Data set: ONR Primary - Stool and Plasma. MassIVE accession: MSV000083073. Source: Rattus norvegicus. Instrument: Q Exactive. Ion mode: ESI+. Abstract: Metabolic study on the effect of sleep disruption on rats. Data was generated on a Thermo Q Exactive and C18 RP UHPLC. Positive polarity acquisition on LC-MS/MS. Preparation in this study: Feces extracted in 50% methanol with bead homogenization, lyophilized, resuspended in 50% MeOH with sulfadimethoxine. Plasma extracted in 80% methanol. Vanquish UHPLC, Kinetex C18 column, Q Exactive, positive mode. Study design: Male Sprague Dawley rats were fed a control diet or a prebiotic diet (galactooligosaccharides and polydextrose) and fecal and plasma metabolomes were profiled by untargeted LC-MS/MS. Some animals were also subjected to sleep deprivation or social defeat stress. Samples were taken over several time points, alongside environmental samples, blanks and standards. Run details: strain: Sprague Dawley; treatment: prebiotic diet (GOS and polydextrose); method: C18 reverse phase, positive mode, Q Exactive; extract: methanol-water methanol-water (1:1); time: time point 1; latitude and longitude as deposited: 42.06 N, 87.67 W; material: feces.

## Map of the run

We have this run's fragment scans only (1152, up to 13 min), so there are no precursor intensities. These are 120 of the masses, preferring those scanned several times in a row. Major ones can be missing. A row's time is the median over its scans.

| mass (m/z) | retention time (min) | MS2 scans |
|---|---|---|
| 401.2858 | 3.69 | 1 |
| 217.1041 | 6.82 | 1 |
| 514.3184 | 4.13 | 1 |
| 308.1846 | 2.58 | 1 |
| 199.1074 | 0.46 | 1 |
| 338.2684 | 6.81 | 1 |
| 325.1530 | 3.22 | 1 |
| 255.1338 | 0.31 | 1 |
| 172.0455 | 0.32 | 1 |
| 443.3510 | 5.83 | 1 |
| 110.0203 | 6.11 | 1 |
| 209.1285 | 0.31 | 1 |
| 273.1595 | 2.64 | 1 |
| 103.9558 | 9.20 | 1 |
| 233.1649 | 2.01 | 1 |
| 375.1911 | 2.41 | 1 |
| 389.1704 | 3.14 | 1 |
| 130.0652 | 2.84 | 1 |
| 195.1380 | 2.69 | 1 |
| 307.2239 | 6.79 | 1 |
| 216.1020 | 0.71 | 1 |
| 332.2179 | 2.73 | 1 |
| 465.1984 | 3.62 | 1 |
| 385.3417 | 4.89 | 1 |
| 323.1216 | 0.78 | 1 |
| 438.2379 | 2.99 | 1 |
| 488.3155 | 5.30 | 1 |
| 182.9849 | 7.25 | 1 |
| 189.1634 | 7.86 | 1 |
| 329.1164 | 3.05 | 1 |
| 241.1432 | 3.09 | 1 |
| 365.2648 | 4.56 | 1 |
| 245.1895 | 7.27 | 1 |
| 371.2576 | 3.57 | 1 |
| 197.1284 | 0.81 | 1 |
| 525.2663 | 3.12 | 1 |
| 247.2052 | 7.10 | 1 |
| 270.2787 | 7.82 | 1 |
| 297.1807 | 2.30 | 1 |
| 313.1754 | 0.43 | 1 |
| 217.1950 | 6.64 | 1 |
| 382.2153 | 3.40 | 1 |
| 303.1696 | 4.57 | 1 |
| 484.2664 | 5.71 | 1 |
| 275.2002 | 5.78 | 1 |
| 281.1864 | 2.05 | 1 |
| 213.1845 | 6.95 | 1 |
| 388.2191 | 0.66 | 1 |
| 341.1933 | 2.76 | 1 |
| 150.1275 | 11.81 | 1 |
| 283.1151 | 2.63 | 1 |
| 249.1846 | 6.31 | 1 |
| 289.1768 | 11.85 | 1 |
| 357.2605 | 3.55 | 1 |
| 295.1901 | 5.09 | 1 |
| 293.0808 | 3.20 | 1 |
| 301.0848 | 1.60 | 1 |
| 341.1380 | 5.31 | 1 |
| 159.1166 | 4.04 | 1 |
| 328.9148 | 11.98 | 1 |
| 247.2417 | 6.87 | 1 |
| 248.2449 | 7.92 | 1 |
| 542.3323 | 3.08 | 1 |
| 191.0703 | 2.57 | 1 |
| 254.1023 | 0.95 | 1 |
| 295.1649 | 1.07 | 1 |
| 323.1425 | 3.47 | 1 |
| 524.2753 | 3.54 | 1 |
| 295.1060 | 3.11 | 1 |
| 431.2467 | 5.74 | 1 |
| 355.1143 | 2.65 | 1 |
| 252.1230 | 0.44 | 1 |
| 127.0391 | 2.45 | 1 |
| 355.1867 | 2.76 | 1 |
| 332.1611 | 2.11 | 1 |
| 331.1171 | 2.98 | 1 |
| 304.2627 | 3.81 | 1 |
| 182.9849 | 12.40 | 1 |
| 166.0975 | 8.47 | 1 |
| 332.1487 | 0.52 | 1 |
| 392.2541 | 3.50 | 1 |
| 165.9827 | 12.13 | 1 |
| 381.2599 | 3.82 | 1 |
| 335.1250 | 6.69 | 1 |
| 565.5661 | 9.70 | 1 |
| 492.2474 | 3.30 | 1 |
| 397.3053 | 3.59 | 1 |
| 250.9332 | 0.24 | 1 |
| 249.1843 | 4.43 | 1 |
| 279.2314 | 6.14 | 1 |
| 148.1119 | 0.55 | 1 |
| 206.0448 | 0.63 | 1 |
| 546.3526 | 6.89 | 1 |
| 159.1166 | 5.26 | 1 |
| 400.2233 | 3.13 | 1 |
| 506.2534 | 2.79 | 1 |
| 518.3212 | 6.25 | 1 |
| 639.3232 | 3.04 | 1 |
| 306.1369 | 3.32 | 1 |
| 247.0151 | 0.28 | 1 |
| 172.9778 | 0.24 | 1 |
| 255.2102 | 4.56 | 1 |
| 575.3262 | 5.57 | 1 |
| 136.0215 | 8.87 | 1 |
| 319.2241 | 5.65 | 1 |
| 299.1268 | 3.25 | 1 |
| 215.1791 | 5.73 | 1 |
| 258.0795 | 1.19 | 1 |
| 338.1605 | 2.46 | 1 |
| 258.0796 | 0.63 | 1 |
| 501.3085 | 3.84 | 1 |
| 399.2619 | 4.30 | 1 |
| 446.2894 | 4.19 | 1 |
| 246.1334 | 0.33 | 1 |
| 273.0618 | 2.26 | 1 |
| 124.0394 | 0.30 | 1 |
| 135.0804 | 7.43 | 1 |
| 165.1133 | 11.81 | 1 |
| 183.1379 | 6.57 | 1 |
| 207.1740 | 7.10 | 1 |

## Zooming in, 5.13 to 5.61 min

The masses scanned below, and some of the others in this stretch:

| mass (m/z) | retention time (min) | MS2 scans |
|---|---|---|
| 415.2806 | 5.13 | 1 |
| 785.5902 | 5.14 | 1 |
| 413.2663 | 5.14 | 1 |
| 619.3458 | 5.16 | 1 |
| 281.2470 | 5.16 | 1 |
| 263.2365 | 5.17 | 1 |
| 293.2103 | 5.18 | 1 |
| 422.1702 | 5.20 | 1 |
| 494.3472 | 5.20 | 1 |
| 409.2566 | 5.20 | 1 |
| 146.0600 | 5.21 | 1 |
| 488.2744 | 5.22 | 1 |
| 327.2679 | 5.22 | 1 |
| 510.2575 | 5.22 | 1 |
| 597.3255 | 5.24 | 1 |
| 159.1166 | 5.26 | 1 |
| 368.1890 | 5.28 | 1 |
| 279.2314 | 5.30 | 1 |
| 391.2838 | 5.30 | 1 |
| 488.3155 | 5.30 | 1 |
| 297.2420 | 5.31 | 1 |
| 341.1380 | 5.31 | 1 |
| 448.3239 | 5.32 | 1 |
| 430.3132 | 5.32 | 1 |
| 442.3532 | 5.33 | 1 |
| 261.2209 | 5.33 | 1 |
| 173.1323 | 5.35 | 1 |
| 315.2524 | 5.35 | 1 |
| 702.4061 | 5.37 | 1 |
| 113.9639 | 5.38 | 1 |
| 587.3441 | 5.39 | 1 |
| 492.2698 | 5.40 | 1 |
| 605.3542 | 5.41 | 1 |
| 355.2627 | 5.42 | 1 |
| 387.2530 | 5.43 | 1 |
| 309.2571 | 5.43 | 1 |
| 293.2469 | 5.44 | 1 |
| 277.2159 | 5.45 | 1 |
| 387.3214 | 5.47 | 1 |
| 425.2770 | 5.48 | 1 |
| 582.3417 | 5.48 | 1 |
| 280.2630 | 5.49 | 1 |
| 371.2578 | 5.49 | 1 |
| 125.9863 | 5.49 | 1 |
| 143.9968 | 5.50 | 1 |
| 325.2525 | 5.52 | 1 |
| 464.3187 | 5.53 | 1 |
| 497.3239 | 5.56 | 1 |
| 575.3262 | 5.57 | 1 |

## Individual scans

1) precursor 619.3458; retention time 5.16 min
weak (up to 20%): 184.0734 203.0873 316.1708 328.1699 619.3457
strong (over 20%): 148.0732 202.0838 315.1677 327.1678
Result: Likely Stercobilinogen, CCC1C(=O)NC(Cc2[nH]c(Cc3[nH]c(CC4NC(=O)C(C)C4CC)c(C)c3CCC(=O)O)c(CCC(=O)O)c2C)C1C (C33H48N4O6, [M+Na]+).
Chance of each structure for C33H48N4O6 [M+Na]+: 0.77 Stercobilinogen, CCC1C(=O)NC(Cc2[nH]c(Cc3[nH]c(CC4NC(=O)C(C)C4CC)c(C)c3CCC(=O)O)c(CCC(=O)O)c2C)C1C; 0.23 none of these
Peak formulas, by exact mass: 148.0732 C7H11NNaO+; 202.0838 C10H13NNaO2+; 619.3457 precursor

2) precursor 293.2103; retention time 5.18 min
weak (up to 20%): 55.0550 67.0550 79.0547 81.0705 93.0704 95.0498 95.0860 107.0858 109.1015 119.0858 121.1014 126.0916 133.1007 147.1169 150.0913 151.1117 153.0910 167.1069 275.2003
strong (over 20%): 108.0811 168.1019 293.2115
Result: The ion is C18H29O3+.

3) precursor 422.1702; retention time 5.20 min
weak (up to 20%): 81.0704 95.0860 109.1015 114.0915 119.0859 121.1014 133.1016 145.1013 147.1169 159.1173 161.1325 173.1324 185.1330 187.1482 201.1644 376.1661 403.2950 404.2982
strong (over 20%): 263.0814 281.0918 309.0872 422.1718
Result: C23H24N3O5+; most likely C23H23N3O5 as [M+H]+. No structure assigned.
Peak formulas, by exact mass: 81.0704 C6H9+; 95.0860 C7H11+; 109.1015 C8H13+; 114.0915 C6H12NO+; 119.0859 C9H11+; 121.1014 C9H13+; 133.1016 C10H13+; 145.1013 C11H13+; 147.1169 C11H15+; 159.1173 C12H15+; 161.1325 C12H17+; 173.1324 C13H17+; 185.1330 C14H17+; 187.1482 C14H19+; 263.0814 C16H11N2O2+; 281.0918 C16H13N2O3+; 309.0872 C17H13N2O4+; 376.1661 C22H22N3O3+; 422.1718 precursor

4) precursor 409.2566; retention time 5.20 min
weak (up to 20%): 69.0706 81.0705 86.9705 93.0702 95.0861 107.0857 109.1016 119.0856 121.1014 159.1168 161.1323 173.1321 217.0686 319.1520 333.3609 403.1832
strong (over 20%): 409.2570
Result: Tentative composition C23H37O6+. Another ion of the same compound would help confirm this.
Peak formulas, by exact mass: 69.0706 C5H9+; 81.0705 C6H9+; 93.0702 C7H9+; 95.0861 C7H11+; 107.0857 C8H11+; 109.1016 C8H13+; 119.0856 C9H11+; 121.1014 C9H13+; 159.1168 C12H15+; 161.1323 C12H17+; 173.1321 C13H17+; 409.2570 precursor

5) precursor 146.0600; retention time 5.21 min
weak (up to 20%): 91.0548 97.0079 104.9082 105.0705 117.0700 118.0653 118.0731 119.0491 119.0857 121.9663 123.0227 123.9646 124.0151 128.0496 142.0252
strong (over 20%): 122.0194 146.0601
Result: The ion is C9H8NO+.

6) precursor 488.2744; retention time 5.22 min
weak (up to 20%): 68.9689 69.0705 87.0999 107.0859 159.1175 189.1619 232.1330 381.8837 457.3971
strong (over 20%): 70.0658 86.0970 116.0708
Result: C26H38N3O6+; most likely C26H37N3O6 as [M+H]+. No structure assigned. Class: Carboxylic acids and derivatives.
Chance of each structure for C26H37N3O6 [M+H]+: 0.09 CCC(C)C(NC(=O)C(=O)Cc1ccccc1)C(=O)NC(C(=O)N1CCCC1C(=O)O)C(C)CC (in silico); 0.03 CCC(C)C(NC(=O)C(CC(C)C)NC(=O)C(=O)Cc1ccccc1)C(=O)N1CCCC1C(=O)O (in silico); 0.88 none of these
Peak formulas, by exact mass: 69.0705 C5H9+; 70.0658 C4H8N+; 86.0970 C5H12N+; 116.0708 C5H10NO2+

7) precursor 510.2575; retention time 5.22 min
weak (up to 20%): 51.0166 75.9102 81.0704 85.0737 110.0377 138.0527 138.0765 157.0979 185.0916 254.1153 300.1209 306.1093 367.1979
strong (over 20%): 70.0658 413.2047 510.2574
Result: Appears at about the same time as scan 6, and the two masses fit one molecule, C26H37N3O6, as [M+H]+ there and [M+Na]+ here. The ion is then C26H37N3NaO6+.
Peak formulas, by exact mass: 70.0658 C4H8N+; 81.0704 C6H9+; 138.0527 C5H9NNaO2+; 138.0765 C4H12NO4+; 157.0979 C7H13N2O2+; 185.0916 C8H13N2O3+; 254.1153 C14H17NNaO2+; 300.1209 C15H19NNaO4+; 413.2047 C21H30N2NaO5+; 510.2574 precursor

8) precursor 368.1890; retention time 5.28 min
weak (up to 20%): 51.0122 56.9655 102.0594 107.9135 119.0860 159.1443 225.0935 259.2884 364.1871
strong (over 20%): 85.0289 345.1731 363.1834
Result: Fragments with one fitting formula: 119.0860 C9H11+, 85.0289 C4H5O2+.

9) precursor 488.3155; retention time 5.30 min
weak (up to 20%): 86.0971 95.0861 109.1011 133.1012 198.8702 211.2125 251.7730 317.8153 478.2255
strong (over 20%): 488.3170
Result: Tentative composition C32H42NO3+.

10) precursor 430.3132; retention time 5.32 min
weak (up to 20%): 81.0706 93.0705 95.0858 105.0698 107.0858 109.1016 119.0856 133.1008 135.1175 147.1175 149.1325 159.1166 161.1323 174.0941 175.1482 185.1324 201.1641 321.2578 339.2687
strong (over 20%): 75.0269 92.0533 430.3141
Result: C27H44NOS+; most likely C27H47NO3S as [M+H-2H2O]+. No structure assigned.
Chance of each structure for C27H47NO3S [M+H-2H2O]+: 0.24 CSCCNC(=O)CCC(C)C1CCC2C3C(O)CC4CC(O)CCC4(C)C3CCC12C; 0.11 CSCCNC(=O)CCC(C)C1CCC2C3CC(O)C4CC(O)CCC4(C)C3CCC12C (in silico); 0.04 CSCCNC(=O)CCC(C)C1CCC2C3CCC4CC(O)CCC4(C)C3CC(O)C12C; 0.61 none of these
Peak formulas, by exact mass: 75.0269 C3H7S+; 81.0706 C6H9+; 92.0533 C3H10NS+; 93.0705 C7H9+; 95.0858 C7H11+; 105.0698 C8H9+; 107.0858 C8H11+; 109.1016 C8H13+; 119.0856 C9H11+; 133.1008 C10H13+; 135.1175 C10H15+; 147.1175 C11H15+; 149.1325 C11H17+; 159.1166 C12H15+; 161.1323 C12H17+; 174.0941 C8H16NOS+; 175.1482 C13H19+; 185.1324 C14H17+; 201.1641 C15H21+; 321.2578 C24H33+; 339.2687 C24H35O+; 430.3141 precursor

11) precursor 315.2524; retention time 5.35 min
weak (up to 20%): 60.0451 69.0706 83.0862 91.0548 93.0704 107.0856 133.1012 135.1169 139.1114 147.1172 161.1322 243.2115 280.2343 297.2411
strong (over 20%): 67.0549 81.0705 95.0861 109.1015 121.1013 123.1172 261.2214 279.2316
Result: C18H35O4+; most likely C18H34O4 as [M+H]+. No structure assigned.
Chance of each structure for C18H34O4 [M+H]+: 0.10 18-hydroxy-(9,10)-epoxy-octadecanoate, O=C(O)CCCCCCCC1OC1CCCCCCCCO; 0.90 none of these
Peak formulas, by exact mass: 67.0549 C5H7+; 69.0706 C5H9+; 81.0705 C6H9+; 83.0862 C6H11+; 91.0548 C7H7+; 93.0704 C7H9+; 95.0861 C7H11+; 107.0856 C8H11+; 109.1015 C8H13+; 121.1013 C9H13+; 123.1172 C9H15+; 133.1012 C10H13+; 135.1169 C10H15+; 139.1114 C9H15O+; 147.1172 C11H15+; 161.1322 C12H17+; 243.2115 C18H27+; 261.2214 C18H29O+; 279.2316 C18H31O2+

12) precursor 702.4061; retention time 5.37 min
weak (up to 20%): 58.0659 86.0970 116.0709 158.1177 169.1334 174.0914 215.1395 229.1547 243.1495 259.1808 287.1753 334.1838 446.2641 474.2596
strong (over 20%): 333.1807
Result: C36H56N5O9+; most likely C36H55N5O9 as [M+H]+. No structure assigned. Class: Carboxylic acids and derivatives.
Peak formulas, by exact mass: 58.0659 C3H8N+; 86.0970 C5H12N+; 116.0709 C5H10NO2+; 158.1177 C8H16NO2+; 229.1547 C11H21N2O3+; 243.1495 C15H19N2O+; 287.1753 C17H23N2O2+; 333.1807 C18H25N2O4+; 474.2596 C25H36N3O6+

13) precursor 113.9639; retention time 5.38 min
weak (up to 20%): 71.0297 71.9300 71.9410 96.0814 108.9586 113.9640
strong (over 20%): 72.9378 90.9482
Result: Reads as iron adduct ion (FeC2H4NO+).

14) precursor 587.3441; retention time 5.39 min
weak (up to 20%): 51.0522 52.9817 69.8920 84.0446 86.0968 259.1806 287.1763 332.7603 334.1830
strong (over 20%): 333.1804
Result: Fragments with one fitting formula: 86.0968 C5H12N+, 84.0446 C4H6NO+. Possible markers: 86.0968 (leucine or isoleucine immonium).

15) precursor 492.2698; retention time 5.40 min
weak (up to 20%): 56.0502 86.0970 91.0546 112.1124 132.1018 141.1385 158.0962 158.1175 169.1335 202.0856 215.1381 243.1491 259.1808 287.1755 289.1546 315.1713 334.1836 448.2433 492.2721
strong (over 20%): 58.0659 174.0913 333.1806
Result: Tentative composition C25H38N3O7+.
Peak formulas, by exact mass: 58.0659 C3H8N+; 86.0970 C5H12N+; 91.0546 C7H7+; 112.1124 C7H14N+; 132.1018 C6H14NO2+; 158.1175 C8H16NO2+; 169.1335 C9H17N2O+; 174.0913 C11H12NO+; 243.1491 C15H19N2O+; 259.1808 C16H23N2O+; 287.1755 C17H23N2O2+; 289.1546 C16H21N2O3+; 315.1713 C18H23N2O3+; 333.1806 C18H25N2O4+; 492.2721 precursor

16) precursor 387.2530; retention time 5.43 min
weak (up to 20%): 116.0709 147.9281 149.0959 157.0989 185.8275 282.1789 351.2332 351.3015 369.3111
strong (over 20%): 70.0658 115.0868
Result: Fragments with one fitting formula: 149.0959 C10H13O+, 116.0709 C5H10NO2+, 115.0868 C5H11N2O+.

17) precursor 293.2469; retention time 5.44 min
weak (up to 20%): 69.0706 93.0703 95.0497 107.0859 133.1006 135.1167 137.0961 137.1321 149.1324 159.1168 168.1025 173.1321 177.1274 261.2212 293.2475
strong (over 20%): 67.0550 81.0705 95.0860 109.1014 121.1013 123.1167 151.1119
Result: Tentatively the lipid FA 18:3 methyl ester (C19H32O2, [M+H]+).
Peak formulas, by exact mass: 67.0550 C5H7+; 69.0706 C5H9+; 81.0705 C6H9+; 93.0703 C7H9+; 95.0497 C6H7O+; 95.0860 C7H11+; 107.0859 C8H11+; 109.1014 C8H13+; 121.1013 C9H13+; 123.1167 C9H15+; 133.1006 C10H13+; 135.1167 C10H15+; 137.0961 C9H13O+; 137.1321 C10H17+; 149.1324 C11H17+; 151.1119 C10H15O+; 159.1168 C12H15+; 177.1274 C12H17O+; 261.2212 C18H29O+; 293.2475 precursor

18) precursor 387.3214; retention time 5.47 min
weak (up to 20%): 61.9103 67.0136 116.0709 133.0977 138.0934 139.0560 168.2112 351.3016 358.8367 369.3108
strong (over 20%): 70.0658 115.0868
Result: [M+H]+ of C21H42N2O4; a weak lead is 3-hydroxyhexadecanoyl ornithine, CCCCCCCCCCCCCC(O)CC(=O)NC(CCCN)C(=O)O or something close to it. Class: Carboxylic acids and derivatives.
Peak formulas, by exact mass: 70.0658 C4H8N+; 115.0868 C5H11N2O+; 116.0709 C5H10NO2+; 351.3016 C21H39N2O2+; 369.3108 C21H41N2O3+

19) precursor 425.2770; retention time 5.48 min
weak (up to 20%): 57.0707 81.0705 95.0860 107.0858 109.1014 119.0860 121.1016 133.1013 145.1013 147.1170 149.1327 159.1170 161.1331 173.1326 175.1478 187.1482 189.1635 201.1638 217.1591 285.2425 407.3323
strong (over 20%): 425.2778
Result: Appears at about the same time as scan 18, and together they fit one molecule, C21H42N2O4, as [M+H]+ there and [M+K]+ here. [M+K]+ of C21H42N2O4; a weak lead is 3-hydroxyhexadecanoyl ornithine, CCCCCCCCCCCCCC(O)CC(=O)NC(CCCN)C(=O)O or something close to it. Class: Carboxylic acids and derivatives. Another ion of the same compound would help confirm this.
Peak formulas, by exact mass: 57.0707 C4H9+; 81.0705 C6H9+; 95.0860 C7H11+; 107.0858 C8H11+; 109.1014 C8H13+; 119.0860 C9H11+; 121.1016 C9H13+; 133.1013 C10H13+; 145.1013 C11H13+; 147.1170 C11H15+; 149.1327 C11H17+; 159.1170 C12H15+; 161.1331 C12H17+; 173.1326 C13H17+; 175.1478 C13H19+; 187.1482 C14H19+; 189.1635 C14H21+; 201.1638 C15H21+; 217.1591 C15H21O+; 285.2425 C17H33O3+; 425.2778 precursor

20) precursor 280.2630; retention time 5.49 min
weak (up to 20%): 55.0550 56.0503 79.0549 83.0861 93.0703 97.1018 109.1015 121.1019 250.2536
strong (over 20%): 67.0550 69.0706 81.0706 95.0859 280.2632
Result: Tentatively the lipid SPB 18:2;O2 (C18H35NO2, [M+H-H2O]+).
Peak formulas, by exact mass: 55.0550 C4H7+; 56.0503 C3H6N+; 67.0550 C5H7+; 69.0706 C5H9+; 79.0549 C6H7+; 81.0706 C6H9+; 83.0861 C6H11+; 93.0703 C7H9+; 95.0859 C7H11+; 97.1018 C7H13+; 109.1015 C8H13+; 121.1019 C9H13+; 250.2536 C17H32N+; 280.2632 precursor

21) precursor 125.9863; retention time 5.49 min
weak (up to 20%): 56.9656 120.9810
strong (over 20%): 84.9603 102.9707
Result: Reads as calcium adduct ion (CaC3H4NO2+).

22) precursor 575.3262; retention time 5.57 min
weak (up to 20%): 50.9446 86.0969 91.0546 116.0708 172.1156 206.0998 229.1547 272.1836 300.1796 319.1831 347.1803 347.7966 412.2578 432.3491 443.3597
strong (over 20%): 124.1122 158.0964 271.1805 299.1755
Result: Fragments with one fitting formula: 158.0964 C11H12N+, 124.1122 C8H14N+, 116.0708 C5H10NO2+, 86.0969 C5H12N+.

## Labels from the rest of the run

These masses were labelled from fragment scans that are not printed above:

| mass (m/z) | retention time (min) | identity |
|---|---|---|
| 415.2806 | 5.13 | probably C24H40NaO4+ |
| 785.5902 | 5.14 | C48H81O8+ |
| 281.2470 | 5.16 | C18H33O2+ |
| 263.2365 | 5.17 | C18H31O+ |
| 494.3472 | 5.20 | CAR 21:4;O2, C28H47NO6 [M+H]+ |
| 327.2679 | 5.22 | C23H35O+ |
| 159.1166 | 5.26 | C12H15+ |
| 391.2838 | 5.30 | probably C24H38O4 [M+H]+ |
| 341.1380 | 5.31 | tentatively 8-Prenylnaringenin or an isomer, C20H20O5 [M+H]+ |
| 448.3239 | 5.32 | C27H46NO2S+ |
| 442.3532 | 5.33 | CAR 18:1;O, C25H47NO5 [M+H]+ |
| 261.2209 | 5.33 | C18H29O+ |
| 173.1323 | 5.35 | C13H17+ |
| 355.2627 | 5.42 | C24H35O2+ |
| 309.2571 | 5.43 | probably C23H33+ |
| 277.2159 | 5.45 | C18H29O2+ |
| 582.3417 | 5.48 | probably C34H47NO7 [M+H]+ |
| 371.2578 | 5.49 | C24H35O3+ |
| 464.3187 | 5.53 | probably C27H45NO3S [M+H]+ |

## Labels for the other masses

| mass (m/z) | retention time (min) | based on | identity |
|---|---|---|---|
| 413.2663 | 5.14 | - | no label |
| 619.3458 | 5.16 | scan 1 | likely Stercobilinogen, C33H48N4O6 [M+Na]+ |
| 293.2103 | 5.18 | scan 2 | probably C18H29O3+ |
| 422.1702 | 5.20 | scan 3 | probably C23H23N3O5 [M+H]+ |
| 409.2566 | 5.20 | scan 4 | tentatively C23H37O6+ |
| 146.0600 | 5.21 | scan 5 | probably C9H8NO+ |
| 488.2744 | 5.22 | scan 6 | probably C26H37N3O6 [M+H]+ |
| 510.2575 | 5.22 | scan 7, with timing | probably [M+Na]+ of the molecule that gives 488.2744 (C26H37N3O6) |
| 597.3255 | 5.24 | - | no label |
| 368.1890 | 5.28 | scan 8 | no label |
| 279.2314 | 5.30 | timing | probably [M+H-2H2O]+ of the molecule that gives 315.2524 (C18H34O4) |
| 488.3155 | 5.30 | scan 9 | tentatively C32H42NO3+ |
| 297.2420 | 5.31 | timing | probably [M+H-H2O]+ of the molecule that gives 315.2524 (C18H34O4) |
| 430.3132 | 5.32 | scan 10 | probably C27H47NO3S [M+H-2H2O]+ |
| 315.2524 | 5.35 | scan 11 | probably C18H34O4 [M+H]+ |
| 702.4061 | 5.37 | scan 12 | probably C36H55N5O9 [M+H]+ |
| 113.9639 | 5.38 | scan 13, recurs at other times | probably an iron adduct ion (perhaps background, or a peak's tail) |
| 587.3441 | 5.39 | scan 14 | no label |
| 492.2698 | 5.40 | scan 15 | tentatively C25H38N3O7+ |
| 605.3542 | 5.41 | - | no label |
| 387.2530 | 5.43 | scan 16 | no label |
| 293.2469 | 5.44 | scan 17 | tentatively FA 18:3 methyl ester, C19H32O2 [M+H]+ |
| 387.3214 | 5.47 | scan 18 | tentatively 3-hydroxyhexadecanoyl ornithine or an isomer, C21H42N2O4 [M+H]+ |
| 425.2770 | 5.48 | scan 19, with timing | probably [M+K]+ of the molecule that gives 387.3214 (tentatively 3-hydroxyhexadecanoyl ornithine or an isomer) |
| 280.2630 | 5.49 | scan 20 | tentatively SPB 18:2;O2, C18H35NO2 [M+H-H2O]+ |
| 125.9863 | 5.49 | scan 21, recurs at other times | probably a calcium adduct ion (perhaps background, or a peak's tail) |
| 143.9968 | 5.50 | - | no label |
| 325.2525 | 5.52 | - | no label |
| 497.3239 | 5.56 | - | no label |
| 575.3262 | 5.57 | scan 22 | no label |

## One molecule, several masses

- At 5.22 min, 2 masses probably come from one molecule, C26H37N3O6: 488.2744 [M+H]+ and 510.2575 [M+Na]+.
- At 5.35 min, 3 masses probably come from one molecule, C18H34O4: 315.2524 [M+H]+, 297.2420 [M+H-H2O]+ and 279.2314 [M+H-2H2O]+.
- At 5.47 min, 2 masses probably come from one molecule, tentatively 3-hydroxyhexadecanoyl ornithine or an isomer (C21H42N2O4): 387.3214 [M+H]+ and 425.2770 [M+K]+.